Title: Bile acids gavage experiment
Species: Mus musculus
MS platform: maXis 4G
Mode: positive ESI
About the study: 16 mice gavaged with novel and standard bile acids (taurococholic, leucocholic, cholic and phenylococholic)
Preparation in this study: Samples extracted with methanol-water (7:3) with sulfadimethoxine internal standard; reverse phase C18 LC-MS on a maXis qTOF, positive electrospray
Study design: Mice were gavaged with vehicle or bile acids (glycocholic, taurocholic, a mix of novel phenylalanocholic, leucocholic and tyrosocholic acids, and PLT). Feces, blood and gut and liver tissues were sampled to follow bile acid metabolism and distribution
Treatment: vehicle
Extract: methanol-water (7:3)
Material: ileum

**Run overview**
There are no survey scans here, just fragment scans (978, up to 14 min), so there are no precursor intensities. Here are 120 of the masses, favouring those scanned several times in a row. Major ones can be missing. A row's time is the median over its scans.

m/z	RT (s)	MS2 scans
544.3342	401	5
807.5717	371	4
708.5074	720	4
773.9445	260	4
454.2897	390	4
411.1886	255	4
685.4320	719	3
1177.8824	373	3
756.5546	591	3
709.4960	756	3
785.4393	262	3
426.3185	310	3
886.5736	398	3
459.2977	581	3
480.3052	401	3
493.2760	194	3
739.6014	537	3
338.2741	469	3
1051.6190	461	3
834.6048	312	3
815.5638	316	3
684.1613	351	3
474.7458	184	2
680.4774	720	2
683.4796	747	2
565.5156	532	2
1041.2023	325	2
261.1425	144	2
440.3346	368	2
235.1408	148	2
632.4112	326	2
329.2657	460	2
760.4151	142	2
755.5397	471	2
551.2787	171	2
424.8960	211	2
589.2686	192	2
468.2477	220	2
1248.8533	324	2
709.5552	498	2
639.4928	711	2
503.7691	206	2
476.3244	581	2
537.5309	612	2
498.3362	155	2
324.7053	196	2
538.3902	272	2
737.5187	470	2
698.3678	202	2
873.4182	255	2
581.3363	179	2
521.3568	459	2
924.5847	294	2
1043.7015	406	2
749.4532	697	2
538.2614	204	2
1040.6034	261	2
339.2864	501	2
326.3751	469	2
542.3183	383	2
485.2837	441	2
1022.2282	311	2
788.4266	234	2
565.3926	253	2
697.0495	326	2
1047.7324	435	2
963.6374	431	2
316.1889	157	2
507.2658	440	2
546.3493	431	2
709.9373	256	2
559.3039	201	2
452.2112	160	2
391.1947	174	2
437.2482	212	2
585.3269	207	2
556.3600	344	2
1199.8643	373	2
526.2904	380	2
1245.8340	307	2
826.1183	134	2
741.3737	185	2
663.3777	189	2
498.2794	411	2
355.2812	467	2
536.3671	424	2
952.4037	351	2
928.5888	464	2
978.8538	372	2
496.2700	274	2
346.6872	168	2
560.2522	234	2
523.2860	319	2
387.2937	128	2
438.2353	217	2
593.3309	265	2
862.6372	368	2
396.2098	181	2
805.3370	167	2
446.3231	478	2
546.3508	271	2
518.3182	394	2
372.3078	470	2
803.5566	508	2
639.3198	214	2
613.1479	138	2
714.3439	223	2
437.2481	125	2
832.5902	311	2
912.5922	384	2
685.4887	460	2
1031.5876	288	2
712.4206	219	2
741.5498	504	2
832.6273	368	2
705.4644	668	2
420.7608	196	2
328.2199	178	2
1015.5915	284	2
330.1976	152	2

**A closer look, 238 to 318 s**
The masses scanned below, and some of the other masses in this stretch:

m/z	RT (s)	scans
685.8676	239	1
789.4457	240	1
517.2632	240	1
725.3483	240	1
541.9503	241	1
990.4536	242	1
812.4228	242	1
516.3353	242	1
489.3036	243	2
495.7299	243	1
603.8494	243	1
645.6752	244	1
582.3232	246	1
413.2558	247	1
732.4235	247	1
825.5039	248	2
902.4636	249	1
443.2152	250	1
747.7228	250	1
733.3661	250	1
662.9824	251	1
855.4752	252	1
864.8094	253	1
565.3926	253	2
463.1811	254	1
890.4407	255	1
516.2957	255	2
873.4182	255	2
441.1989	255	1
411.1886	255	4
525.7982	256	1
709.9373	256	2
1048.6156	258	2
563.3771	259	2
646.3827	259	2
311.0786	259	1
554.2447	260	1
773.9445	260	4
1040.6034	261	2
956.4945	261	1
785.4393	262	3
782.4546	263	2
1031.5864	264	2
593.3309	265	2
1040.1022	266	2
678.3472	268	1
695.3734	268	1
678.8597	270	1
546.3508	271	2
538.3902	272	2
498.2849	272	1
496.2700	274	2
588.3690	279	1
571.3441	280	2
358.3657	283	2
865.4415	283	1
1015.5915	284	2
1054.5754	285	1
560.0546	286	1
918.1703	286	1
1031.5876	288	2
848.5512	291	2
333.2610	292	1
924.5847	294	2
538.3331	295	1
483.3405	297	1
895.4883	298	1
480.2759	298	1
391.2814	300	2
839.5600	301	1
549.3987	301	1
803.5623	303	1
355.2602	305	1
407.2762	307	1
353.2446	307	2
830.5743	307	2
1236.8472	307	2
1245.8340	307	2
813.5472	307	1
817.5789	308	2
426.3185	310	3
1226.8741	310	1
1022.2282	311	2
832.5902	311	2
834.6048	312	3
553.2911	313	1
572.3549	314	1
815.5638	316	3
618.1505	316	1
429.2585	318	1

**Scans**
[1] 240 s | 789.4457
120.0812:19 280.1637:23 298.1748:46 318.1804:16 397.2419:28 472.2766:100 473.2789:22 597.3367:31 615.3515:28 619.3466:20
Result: Ion C38H61N8O10+, likely [M+H]+ of C38H60N8O10; structure open. Estimated probability 0.95. Class: Polypeptides.
Assigned peaks:
- 120.0812 C8H10N+
- 318.1804 C17H24N3O3+
- 472.2766 C21H38N5O7+

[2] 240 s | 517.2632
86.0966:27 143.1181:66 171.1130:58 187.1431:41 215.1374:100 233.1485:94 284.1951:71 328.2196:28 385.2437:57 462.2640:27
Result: Small ions: 143.1181 C7H15N2O+, 86.0966 C5H12N+. Commonly read as 86.0966 (leucine or isoleucine immonium), though other structures fit.

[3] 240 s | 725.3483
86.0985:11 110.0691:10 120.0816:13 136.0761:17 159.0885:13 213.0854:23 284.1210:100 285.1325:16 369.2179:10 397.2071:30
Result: Small ions: 136.0761 C8H10NO+, 120.0816 C8H10N+. Commonly read as 136.0761 (tyrosine immonium), though other structures fit.

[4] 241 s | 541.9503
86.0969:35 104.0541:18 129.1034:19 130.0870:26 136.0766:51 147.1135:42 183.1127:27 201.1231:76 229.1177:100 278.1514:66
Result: Small ions: 136.0766 C8H10NO+, 130.0870 C6H12NO2+, 86.0969 C5H12N+. Commonly read as 136.0766 (tyrosine immonium), 86.0969 (leucine or isoleucine immonium), though other structures fit.

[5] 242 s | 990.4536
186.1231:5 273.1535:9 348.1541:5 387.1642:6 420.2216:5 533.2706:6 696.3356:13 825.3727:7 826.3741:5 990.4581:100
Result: Ion formula probably C48H64N9O14+. Estimated probability 0.67.
Assigned peaks:
- 186.1231 C8H16N3O2+
- 273.1535 C9H19N7O3+•
- 990.4581 precursor

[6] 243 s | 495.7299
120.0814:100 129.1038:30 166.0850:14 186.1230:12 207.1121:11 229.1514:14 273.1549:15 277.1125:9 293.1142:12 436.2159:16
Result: Small ions: 120.0814 C8H10N+. Commonly read as 120.0814 (phenylalanine immonium), though other structures fit.

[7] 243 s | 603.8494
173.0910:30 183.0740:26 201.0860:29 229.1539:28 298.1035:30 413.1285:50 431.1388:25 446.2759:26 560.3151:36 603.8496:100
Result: Unknown.

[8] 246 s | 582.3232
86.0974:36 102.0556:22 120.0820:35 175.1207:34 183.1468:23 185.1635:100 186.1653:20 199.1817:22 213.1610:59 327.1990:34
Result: Small ions: 102.0556 C4H8NO2+, 86.0974 C5H12N+. Commonly read as 86.0974 (leucine or isoleucine immonium), though other structures fit.

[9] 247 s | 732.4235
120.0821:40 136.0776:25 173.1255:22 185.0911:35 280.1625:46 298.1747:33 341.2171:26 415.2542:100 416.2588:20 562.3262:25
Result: Ion C36H58N7O9+, likely [M+H]+ of C36H57N7O9; structure open. Estimated probability 0.85.
Assigned peaks:
- 280.1625 C9H22N5O5+
- 415.2542 C19H35N4O6+

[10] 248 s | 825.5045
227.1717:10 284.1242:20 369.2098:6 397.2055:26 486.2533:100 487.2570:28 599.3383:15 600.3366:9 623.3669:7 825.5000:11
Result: Ion formula probably C39H69N8O11+. Estimated probability 0.76.
Assigned peaks:
- 227.1717 C8H19N8+
- 825.5000 precursor

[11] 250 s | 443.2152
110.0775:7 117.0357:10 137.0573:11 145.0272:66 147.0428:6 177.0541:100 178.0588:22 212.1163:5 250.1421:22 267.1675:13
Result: Composition C24H31N2O6+; not identified further. Estimated probability 0.95. Class: Cinnamic acids and derivatives.
Assigned peaks:
- 177.0541 C10H9O3+

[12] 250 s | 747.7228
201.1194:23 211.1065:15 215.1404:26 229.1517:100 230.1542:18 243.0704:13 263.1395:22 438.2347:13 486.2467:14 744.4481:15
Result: Unassigned.

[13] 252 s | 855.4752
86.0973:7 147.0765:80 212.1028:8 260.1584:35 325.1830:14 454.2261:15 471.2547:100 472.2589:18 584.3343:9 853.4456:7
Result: Small ions: 147.0765 C5H11N2O3+, 86.0973 C5H12N+.

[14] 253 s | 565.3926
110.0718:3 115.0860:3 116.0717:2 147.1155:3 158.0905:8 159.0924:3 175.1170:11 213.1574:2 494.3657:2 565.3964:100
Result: Ion formula probably C30H53N4O6+.

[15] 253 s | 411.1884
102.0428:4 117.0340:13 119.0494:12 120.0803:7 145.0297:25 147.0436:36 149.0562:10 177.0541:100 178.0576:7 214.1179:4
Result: [M+H]+ of C23H26N2O5, probably COc1cc(C=CC(=O)NCCCCNC(=O)C=Cc2ccc(O)cc2)ccc1O. Estimated probability 0.75.
Assigned peaks:
- 117.0340 C8H5O+
- 119.0494 C8H7O+ (*C=Cc1ccc(O)cc1)
- 120.0803 C8H10N+
- 147.0436 C9H7O2+ coumaroyl acylium
- 149.0562 C4H9N2O4+
- 177.0541 C10H9O3+ feruloyl acylium
Chance of each structure for C23H26N2O5 [M+H]+:
- COc1cc(C=CC(=O)NCCCCNC(=O)C=Cc2ccc(O)cc2)ccc1O: 0.75
- none of these: 0.25

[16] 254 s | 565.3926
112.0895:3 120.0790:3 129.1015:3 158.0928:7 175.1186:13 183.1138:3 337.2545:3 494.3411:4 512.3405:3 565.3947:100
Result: Composition C30H53N4O6+; not identified further. Estimated probability 0.91.
Assigned peaks:
- 129.1015 C6H13N2O+
- 158.0928 C6H12N3O2+
- 175.1186 C6H15N4O2+
- 183.1138 C9H15N2O2+
- 565.3947 precursor

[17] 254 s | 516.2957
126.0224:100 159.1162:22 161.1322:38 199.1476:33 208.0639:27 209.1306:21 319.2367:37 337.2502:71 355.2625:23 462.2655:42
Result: Composition C26H46NO7S+; not identified further. Estimated probability 1.00. Class: Steroids and steroid derivatives.
Assigned peaks:
- 126.0224 C2H8NO3S+
- 159.1162 C12H15+
- 161.1322 C12H17+
- 199.1476 C15H19+
- 208.0639 C7H14NO4S+
- 355.2625 C24H35O2+
- 462.2655 C26H40NO4S+ loss of 3 H2O

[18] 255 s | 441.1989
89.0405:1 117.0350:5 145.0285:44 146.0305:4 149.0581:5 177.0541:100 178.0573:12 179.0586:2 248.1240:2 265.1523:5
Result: Level 3: C24H28N2O6 | [M+H]+ | Diferuloyl putrescine or isomer | COc1cc(C=CC(=O)NCCCCNC(=O)C=Cc2ccc(O)c(OC)c2)ccc1O.
Assigned peaks:
- 145.0285 C9H5O2+
- 177.0541 C10H9O3+

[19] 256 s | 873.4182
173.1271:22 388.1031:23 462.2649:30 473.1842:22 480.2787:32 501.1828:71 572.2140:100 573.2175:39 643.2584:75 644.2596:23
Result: Unknown.

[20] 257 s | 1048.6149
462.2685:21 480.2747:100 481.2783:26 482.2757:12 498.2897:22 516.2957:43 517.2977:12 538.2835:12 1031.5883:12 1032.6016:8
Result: Composition C52H94N3O14S2+; not identified further. This ion alone may not settle the call. Estimated probability 0.94.
Assigned peaks:
- 1031.5883 C52H91N2O14S2+ loss of NH3

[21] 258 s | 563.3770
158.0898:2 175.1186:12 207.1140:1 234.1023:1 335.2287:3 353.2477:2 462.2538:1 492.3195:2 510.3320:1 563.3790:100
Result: Ion formula probably C30H51N4O6+. Estimated probability 0.52.
Assigned peaks:
- 175.1186 C6H15N4O2+
- 207.1140 C11H15N2O2+
- 234.1023 C15H12N3+
- 335.2287 C14H31N4O5+
- 353.2477 C24H33O2+
- 510.3320 C30H44N3O4+ loss of 2 H2O + NH3
- 563.3790 precursor

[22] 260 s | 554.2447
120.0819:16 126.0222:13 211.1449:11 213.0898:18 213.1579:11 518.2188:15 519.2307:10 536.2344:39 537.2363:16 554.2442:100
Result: Formula only (level 4): ion C26H33FN9O2S+; adduct uncertain.
Assigned peaks:
- 120.0819 C5H11FNO+
- 518.2188 C26H30N8O2S+•
- 519.2307 C26H31N8O2S+ loss of H2FN
- 536.2344 C26H31FN9OS+ loss of H2O
- 554.2442 precursor

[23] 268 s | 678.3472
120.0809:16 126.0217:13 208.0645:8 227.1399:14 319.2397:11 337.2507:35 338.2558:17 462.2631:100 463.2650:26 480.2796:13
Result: Tentatively CC(CCC(=O)NCCS(=O)(=O)O)C1CCC2C3C(O)CC4CC(OC5OC(CO)C(O)C(O)C5O)CCC4(C)C3CC(O)C12C or a related isomer (C32H55NO12S, [M+H]+). Estimated probability 0.52.
Assigned peaks:
- 120.0809 C8H10N+
- 126.0217 C2H8NO3S+
- 208.0645 C7H14NO4S+
- 337.2507 C24H33O+
Chance of each structure for C32H55NO12S [M+H]+:
- CC(CCC(=O)NCCS(=O)(=O)O)C1CCC2C3C(O)CC4CC(OC5OC(CO)C(O)C(O)C5O)CCC4(C)C3CC(O)C12C: 0.43
- none of these: 0.57

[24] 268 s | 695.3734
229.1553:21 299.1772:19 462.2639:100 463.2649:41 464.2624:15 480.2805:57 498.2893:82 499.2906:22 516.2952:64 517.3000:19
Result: Appears at about the same time as scan 23, and the two masses fit one molecule, C32H55NO12S, as [M+H]+ there and [M+NH4]+ here. So this ion is probably C32H59N2O12S+.
Assigned peaks:
- 229.1553 C11H21N2O3+
- 480.2805 C22H42NO10+
- 516.2952 C29H42NO7+

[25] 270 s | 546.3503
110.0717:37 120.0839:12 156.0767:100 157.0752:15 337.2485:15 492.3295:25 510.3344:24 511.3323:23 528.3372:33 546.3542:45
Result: Tentatively His-CA, CC(CCC(=O)NC(Cc1cnc[nH]1)C(=O)O)C1CCC2C3C(O)CC4CC(O)CCC4(C)C3CC(O)C12C or a related isomer (C30H47N3O6, [M+H]+). Estimated probability 0.56.
Assigned peaks:
- 110.0717 C5H8N3+
- 156.0767 C6H10N3O2+
- 157.0752 C10H9N2+
- 337.2485 C19H33N2O3+
- 492.3295 C28H46NO6+ loss of C2H2N2
- 510.3344 C30H44N3O4+ loss of 2 H2O
- 546.3542 precursor
Chance of each structure for C30H47N3O6 [M+H]+:
- His-CA, CC(CCC(=O)NC(Cc1cnc[nH]1)C(=O)O)C1CCC2C3C(O)CC4CC(O)CCC4(C)C3CC(O)C12C: 0.16
- CC(CCC(=O)c1ncc(CC(N)C(=O)O)[nH]1)C1CCC2C3C(O)CC4CC(O)CCC4(C)C3CC(O)C12C: 0.04
- none of these: 0.80

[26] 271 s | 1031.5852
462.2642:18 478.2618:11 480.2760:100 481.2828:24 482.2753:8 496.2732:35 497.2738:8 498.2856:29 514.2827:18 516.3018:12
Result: Composition C52H91N2O14S2+; not identified further. Estimated probability 1.00.
Assigned peaks:
- 462.2642 C29H36NO4+

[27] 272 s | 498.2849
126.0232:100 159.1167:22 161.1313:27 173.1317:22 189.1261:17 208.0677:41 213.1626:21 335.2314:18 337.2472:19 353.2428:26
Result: Composition C26H44NO6S+; not identified further.

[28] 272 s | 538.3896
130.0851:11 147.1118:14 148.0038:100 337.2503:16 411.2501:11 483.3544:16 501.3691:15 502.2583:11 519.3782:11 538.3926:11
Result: Small ions: 147.1118 C6H15N2O2+.

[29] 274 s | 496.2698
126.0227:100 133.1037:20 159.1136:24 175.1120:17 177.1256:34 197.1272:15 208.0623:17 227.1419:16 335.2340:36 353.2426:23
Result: Composition C26H42NO6S+; not identified further. This scan alone may not settle the call.

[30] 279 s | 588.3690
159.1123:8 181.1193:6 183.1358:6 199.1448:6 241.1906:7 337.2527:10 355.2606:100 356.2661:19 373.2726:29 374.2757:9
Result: Ion formula probably C30H54NO10+. This ion alone may not settle the call. Some main peaks are unassigned, so the spectrum may be mixed.

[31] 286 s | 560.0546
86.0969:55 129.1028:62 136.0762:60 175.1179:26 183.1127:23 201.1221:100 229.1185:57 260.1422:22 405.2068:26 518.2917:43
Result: Small ions: 136.0762 C8H10NO+, 129.1028 C6H13N2O+, 86.0969 C5H12N+. Commonly read as 136.0762 (tyrosine immonium), 86.0969 (leucine or isoleucine immonium), though other structures fit.

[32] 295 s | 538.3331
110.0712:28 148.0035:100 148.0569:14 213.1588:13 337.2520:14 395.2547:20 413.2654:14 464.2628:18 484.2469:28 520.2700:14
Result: Unassigned.

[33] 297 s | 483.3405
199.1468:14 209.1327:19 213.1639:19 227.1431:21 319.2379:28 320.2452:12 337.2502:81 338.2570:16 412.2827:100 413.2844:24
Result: Tentative: glycocholic acid (C26H43NO6, [M+NH4]+), CC(CCC(=O)NCC(=O)O)C1CCC2C3C(O)CC4CC(O)CCC4(C)C3CC(O)C12C, or a close isomer.
Assigned peaks:
- 209.1327 C16H17+
- 213.1639 C16H21+
- 227.1431 C16H19O+
- 319.2379 C19H31N2O2+
- 320.2452 C19H32N2O2+•
- 337.2502 C19H33N2O3+
- 338.2570 C19H34N2O3+•
- 412.2827 C26H38NO3+

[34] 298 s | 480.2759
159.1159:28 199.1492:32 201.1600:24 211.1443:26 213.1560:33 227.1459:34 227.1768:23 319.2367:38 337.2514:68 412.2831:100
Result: Composition C26H42NO5S+; not identified further. Estimated probability 0.93.
Assigned peaks:
- 159.1159 C12H15+
- 199.1492 C15H19+
- 227.1459 C13H23OS+
- 337.2514 C24H33O+
- 412.2831 C26H38NO3+

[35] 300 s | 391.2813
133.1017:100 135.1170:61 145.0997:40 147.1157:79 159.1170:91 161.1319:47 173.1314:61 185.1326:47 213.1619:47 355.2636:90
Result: Ion C24H39O4+, likely [M+H]+ of C24H38O4; structure open. Estimated probability 0.79.
Assigned peaks:
- 133.1017 C10H13+
- 135.1170 C10H15+
- 159.1170 C12H15+
- 161.1319 C12H17+
- 173.1314 C13H17+
- 185.1326 C14H17+
- 355.2636 C24H35O2+ loss of 2 H2O
Chance of each structure:
- CC(CCC(=O)O)C1CCC2C3CC(=O)C4CC(O)CCC4(C)C3CCC12C as [M+H]+: 0.16
- 3beta,7beta-Dihydroxychol-5-en-24-oic Acid, CC(CCC(=O)O)C1CCC2C3C(O)C=C4CC(O)CCC4(C)C3CCC12C as [M+H]+: 0.06
- Muricholic acid, CC(CCC(=O)O)C1CCC2C3C(O)C(O)C4CC(O)CCC4(C)C3CCC12C as [M+H-H2O]+: 0.04
- 12alpha-hydroxy-3-oxo-5beta-cholan-24-oate, CC(CCC(=O)O)C1CCC2C3CCC4CC(=O)CCC4(C)C3CC(O)C12C as [M+H]+: 0.04
- none of these: 0.70

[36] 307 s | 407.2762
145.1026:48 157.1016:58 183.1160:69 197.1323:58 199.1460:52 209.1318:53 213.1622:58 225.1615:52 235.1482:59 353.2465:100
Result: [M+H]+ of C24H38O5, probably 3-alpha-7-beta-12-keto, CC(CCC(=O)O)C1CCC2C3C(O)CC4CC(O)CCC4(C)C3CC(=O)C12C.

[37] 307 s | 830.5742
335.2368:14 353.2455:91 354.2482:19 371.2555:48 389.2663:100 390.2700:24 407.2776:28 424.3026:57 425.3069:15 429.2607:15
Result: Appears at about the same time as scan 36, and together they fit one molecule, C24H38O5, as [M+H]+ there and [2M+NH4]+ here. [2M+NH4]+ of C24H38O5, probably 3-alpha-7-beta-12-keto, CC(CCC(=O)O)C1CCC2C3C(O)CC4CC(O)CCC4(C)C3CC(=O)C12C. Estimated probability 0.70. Class: Steroids and steroid derivatives. This ion alone may not settle the call.
Assigned peaks:
- 335.2368 C24H31O+
- 353.2455 C24H33O2+
- 389.2663 C24H37O4+
- 407.2776 C24H39O5+

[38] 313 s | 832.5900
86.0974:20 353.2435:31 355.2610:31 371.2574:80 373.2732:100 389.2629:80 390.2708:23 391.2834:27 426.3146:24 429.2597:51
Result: Small ions: 86.0974 C5H12N+. Commonly read as 86.0974 (leucine or isoleucine immonium), though other structures fit.

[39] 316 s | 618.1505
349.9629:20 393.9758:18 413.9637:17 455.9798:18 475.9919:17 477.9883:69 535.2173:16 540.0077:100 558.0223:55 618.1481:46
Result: No annotation.

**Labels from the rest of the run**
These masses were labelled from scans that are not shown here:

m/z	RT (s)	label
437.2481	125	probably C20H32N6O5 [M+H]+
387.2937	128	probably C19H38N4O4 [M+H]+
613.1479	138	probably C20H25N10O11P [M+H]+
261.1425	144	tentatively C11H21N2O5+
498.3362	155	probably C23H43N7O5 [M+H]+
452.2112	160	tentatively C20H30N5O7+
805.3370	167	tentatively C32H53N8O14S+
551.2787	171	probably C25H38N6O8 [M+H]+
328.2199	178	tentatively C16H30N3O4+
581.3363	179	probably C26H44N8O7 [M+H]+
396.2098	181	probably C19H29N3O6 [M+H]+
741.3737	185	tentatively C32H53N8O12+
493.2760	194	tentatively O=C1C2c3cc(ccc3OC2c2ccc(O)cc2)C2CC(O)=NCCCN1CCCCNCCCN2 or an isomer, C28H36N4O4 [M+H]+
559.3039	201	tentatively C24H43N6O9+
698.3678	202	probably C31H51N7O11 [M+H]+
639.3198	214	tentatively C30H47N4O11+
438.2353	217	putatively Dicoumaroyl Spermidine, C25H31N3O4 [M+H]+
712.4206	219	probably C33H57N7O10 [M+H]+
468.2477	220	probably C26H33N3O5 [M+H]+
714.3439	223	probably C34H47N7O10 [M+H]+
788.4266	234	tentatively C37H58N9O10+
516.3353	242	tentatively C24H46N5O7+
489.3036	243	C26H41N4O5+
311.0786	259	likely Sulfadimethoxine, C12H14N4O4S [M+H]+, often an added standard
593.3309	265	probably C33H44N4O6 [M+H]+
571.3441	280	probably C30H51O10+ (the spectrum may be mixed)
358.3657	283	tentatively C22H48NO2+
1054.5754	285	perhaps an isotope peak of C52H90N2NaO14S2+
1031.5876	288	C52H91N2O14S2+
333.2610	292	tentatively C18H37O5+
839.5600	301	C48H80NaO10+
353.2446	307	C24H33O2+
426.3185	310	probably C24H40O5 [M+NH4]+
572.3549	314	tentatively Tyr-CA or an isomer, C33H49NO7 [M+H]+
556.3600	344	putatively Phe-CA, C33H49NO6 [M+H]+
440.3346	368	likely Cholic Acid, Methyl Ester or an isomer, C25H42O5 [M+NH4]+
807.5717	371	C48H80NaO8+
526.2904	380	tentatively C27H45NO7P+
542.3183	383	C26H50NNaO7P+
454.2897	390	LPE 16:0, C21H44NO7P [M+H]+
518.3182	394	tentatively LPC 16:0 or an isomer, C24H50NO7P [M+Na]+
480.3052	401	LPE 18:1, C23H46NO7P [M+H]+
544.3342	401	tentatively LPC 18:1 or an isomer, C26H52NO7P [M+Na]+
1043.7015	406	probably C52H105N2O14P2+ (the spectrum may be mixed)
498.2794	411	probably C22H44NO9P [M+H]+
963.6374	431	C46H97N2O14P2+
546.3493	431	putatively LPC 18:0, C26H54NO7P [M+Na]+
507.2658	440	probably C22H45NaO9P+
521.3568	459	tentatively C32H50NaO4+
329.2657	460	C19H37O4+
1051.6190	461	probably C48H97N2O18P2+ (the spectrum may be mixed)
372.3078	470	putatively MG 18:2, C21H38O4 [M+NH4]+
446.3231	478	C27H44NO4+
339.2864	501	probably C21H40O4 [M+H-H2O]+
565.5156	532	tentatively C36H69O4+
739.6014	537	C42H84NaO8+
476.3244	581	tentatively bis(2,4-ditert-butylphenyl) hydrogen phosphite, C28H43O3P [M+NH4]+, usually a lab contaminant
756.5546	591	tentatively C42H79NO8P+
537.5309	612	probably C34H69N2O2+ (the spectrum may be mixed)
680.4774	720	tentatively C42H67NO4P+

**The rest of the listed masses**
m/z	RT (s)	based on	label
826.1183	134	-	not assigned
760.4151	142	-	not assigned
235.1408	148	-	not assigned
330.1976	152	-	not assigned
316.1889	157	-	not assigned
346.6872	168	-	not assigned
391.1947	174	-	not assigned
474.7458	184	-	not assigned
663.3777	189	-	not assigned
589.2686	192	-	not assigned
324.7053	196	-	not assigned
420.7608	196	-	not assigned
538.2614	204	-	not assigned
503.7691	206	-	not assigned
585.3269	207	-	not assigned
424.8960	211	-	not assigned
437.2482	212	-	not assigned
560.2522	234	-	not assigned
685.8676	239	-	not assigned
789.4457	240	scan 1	probably C38H60N8O10 [M+H]+
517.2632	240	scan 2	not assigned
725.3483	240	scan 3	not assigned
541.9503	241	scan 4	not assigned
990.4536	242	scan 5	tentatively C48H64N9O14+
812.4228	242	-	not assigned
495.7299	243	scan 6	not assigned
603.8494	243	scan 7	not assigned
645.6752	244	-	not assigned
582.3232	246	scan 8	not assigned
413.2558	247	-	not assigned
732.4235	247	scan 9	probably C36H57N7O9 [M+H]+
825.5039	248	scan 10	tentatively C39H69N8O11+
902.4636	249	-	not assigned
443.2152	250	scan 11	C24H31N2O6+
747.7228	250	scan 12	not assigned
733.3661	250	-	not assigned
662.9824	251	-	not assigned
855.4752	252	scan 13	not assigned
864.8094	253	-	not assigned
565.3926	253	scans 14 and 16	tentatively C30H53N4O6+
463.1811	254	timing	probably [M+Na]+ of the molecule that gives 441.1989 (tentatively Diferuloyl putrescine or an isomer)
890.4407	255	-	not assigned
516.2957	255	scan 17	C26H46NO7S+
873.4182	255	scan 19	not assigned
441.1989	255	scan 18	tentatively Diferuloyl putrescine or an isomer, C24H28N2O6 [M+H]+
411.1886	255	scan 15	likely COc1cc(C=CC(=O)NCCCCNC(=O)C=Cc2ccc(O)cc2)ccc1O, C23H26N2O5 [M+H]+
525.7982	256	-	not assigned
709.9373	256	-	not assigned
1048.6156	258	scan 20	probably C52H94N3O14S2+
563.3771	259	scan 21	tentatively C30H51N4O6+
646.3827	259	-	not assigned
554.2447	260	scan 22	C26H33FN9O2S+
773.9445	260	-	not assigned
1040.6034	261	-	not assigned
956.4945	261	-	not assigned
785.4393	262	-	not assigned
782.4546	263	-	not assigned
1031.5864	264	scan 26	C52H91N2O14S2+
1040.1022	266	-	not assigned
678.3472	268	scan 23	tentatively CC(CCC(=O)NCCS(=O)(=O)O)C1CCC2C3C(O)CC4CC(OC5OC(CO)C(O)C(O)C5O)CCC4(C)C3CC(O)C12C or an isomer, C32H55NO12S [M+H]+
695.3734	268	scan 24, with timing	probably [M+NH4]+ of the molecule that gives 678.3472 (C32H55NO12S)
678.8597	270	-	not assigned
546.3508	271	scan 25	tentatively His-CA or an isomer, C30H47N3O6 [M+H]+
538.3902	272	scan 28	not assigned
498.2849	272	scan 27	probably C26H44NO6S+
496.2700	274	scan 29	probably C26H42NO6S+
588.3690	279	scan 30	tentatively C30H54NO10+ (the spectrum may be mixed)
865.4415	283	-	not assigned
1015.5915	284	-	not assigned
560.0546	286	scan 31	not assigned
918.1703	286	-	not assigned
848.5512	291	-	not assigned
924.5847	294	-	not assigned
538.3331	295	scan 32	not assigned
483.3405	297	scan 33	tentatively glycocholic acid or an isomer, C26H43NO6 [M+NH4]+
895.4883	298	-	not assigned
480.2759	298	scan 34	C26H42NO5S+
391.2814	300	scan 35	probably C24H38O4 [M+H]+
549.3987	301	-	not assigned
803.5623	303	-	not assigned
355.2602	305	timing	probably [M+H-2H2O]+ of the molecule that gives 391.2814 (C24H38O4)
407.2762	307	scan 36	likely 3-alpha-7-beta-12-keto, C24H38O5 [M+H]+
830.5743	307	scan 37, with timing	probably [2M+NH4]+ of the molecule that gives 407.2762 (likely 3-alpha-7-beta-12-keto)
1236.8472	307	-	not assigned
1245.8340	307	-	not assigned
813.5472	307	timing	probably [2M+H]+ of the molecule that gives 407.2762 (likely 3-alpha-7-beta-12-keto)
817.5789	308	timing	probably [2M+H]+ of the molecule that gives 426.3185 (C24H40O5)
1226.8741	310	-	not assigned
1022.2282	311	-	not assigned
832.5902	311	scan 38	not assigned
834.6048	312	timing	probably [2M+NH4]+ of the molecule that gives 426.3185 (C24H40O5)
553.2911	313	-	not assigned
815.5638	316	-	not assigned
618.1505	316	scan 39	not assigned
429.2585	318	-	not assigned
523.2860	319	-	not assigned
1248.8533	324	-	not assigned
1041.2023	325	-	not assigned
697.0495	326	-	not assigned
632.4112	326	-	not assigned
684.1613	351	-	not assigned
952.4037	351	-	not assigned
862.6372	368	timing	probably [2M+NH4]+ of the molecule that gives 440.3346 (likely Cholic Acid, Methyl Ester or an isomer)
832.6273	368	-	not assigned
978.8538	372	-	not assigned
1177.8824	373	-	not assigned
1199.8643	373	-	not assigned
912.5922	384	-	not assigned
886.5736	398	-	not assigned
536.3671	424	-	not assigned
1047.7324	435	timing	probably [2M+H]+ of the molecule that gives 546.3493 (putatively LPC 18:0)
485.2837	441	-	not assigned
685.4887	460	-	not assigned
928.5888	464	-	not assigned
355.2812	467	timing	probably [M+H]+ of the molecule that gives 372.3078 (putatively MG 18:2)
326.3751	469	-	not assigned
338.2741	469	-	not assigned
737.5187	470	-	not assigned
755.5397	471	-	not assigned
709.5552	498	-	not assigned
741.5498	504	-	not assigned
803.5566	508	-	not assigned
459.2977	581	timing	probably [M+H]+ of the molecule that gives 476.3244 (C28H43O3P), usually a lab contaminant
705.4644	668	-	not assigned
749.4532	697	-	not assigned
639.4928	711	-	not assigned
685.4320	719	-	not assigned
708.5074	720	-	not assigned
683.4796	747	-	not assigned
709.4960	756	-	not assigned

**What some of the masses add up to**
- At 255 s, 2 masses probably come from one molecule, tentatively Diferuloyl putrescine or an isomer (C24H28N2O6): 441.1989 [M+H]+ and 463.1811 [M+Na]+.
- At 268 s, 2 masses probably come from one molecule, tentatively CC(CCC(=O)NCCS(=O)(=O)O)C1CCC2C3C(O)CC4CC(OC5OC(CO)C(O)C(O)C5O)CCC4(C)C3CC(O)C12C or an isomer (C32H55NO12S): 678.3472 [M+H]+ and 695.3734 [M+NH4]+.
- At 300 s, 2 masses probably come from one molecule, C24H38O4: 391.2814 [M+H]+ and 355.2602 [M+H-2H2O]+.
- At 307 s, 3 masses probably come from one molecule, likely 3-alpha-7-beta-12-keto (C24H38O5): 407.2762 [M+H]+, 813.5472 [2M+H]+ and 830.5743 [2M+NH4]+.
- At 310 s, 3 masses probably come from one molecule, C24H40O5: 426.3185 [M+NH4]+, 817.5789 [2M+H]+ and 834.6048 [2M+NH4]+.
- At 368 s, 2 masses probably come from one molecule, likely Cholic Acid, Methyl Ester or an isomer (C25H42O5): 440.3346 [M+NH4]+ and 862.6372 [2M+NH4]+.
- At 431 s, 2 masses probably come from one molecule, putatively LPC 18:0 (C26H54NO7P): 546.3493 [M+Na]+ and 1047.7324 [2M+H]+.
- At 470 s, 2 masses probably come from one molecule, putatively MG 18:2 (C21H38O4): 372.3078 [M+NH4]+ and 355.2812 [M+H]+.
- At 581 s, 2 masses probably come from one molecule, tentatively bis(2,4-ditert-butylphenyl) hydrogen phosphite (C28H43O3P), usually a lab contaminant: 476.3244 [M+NH4]+ and 459.2977 [M+H]+.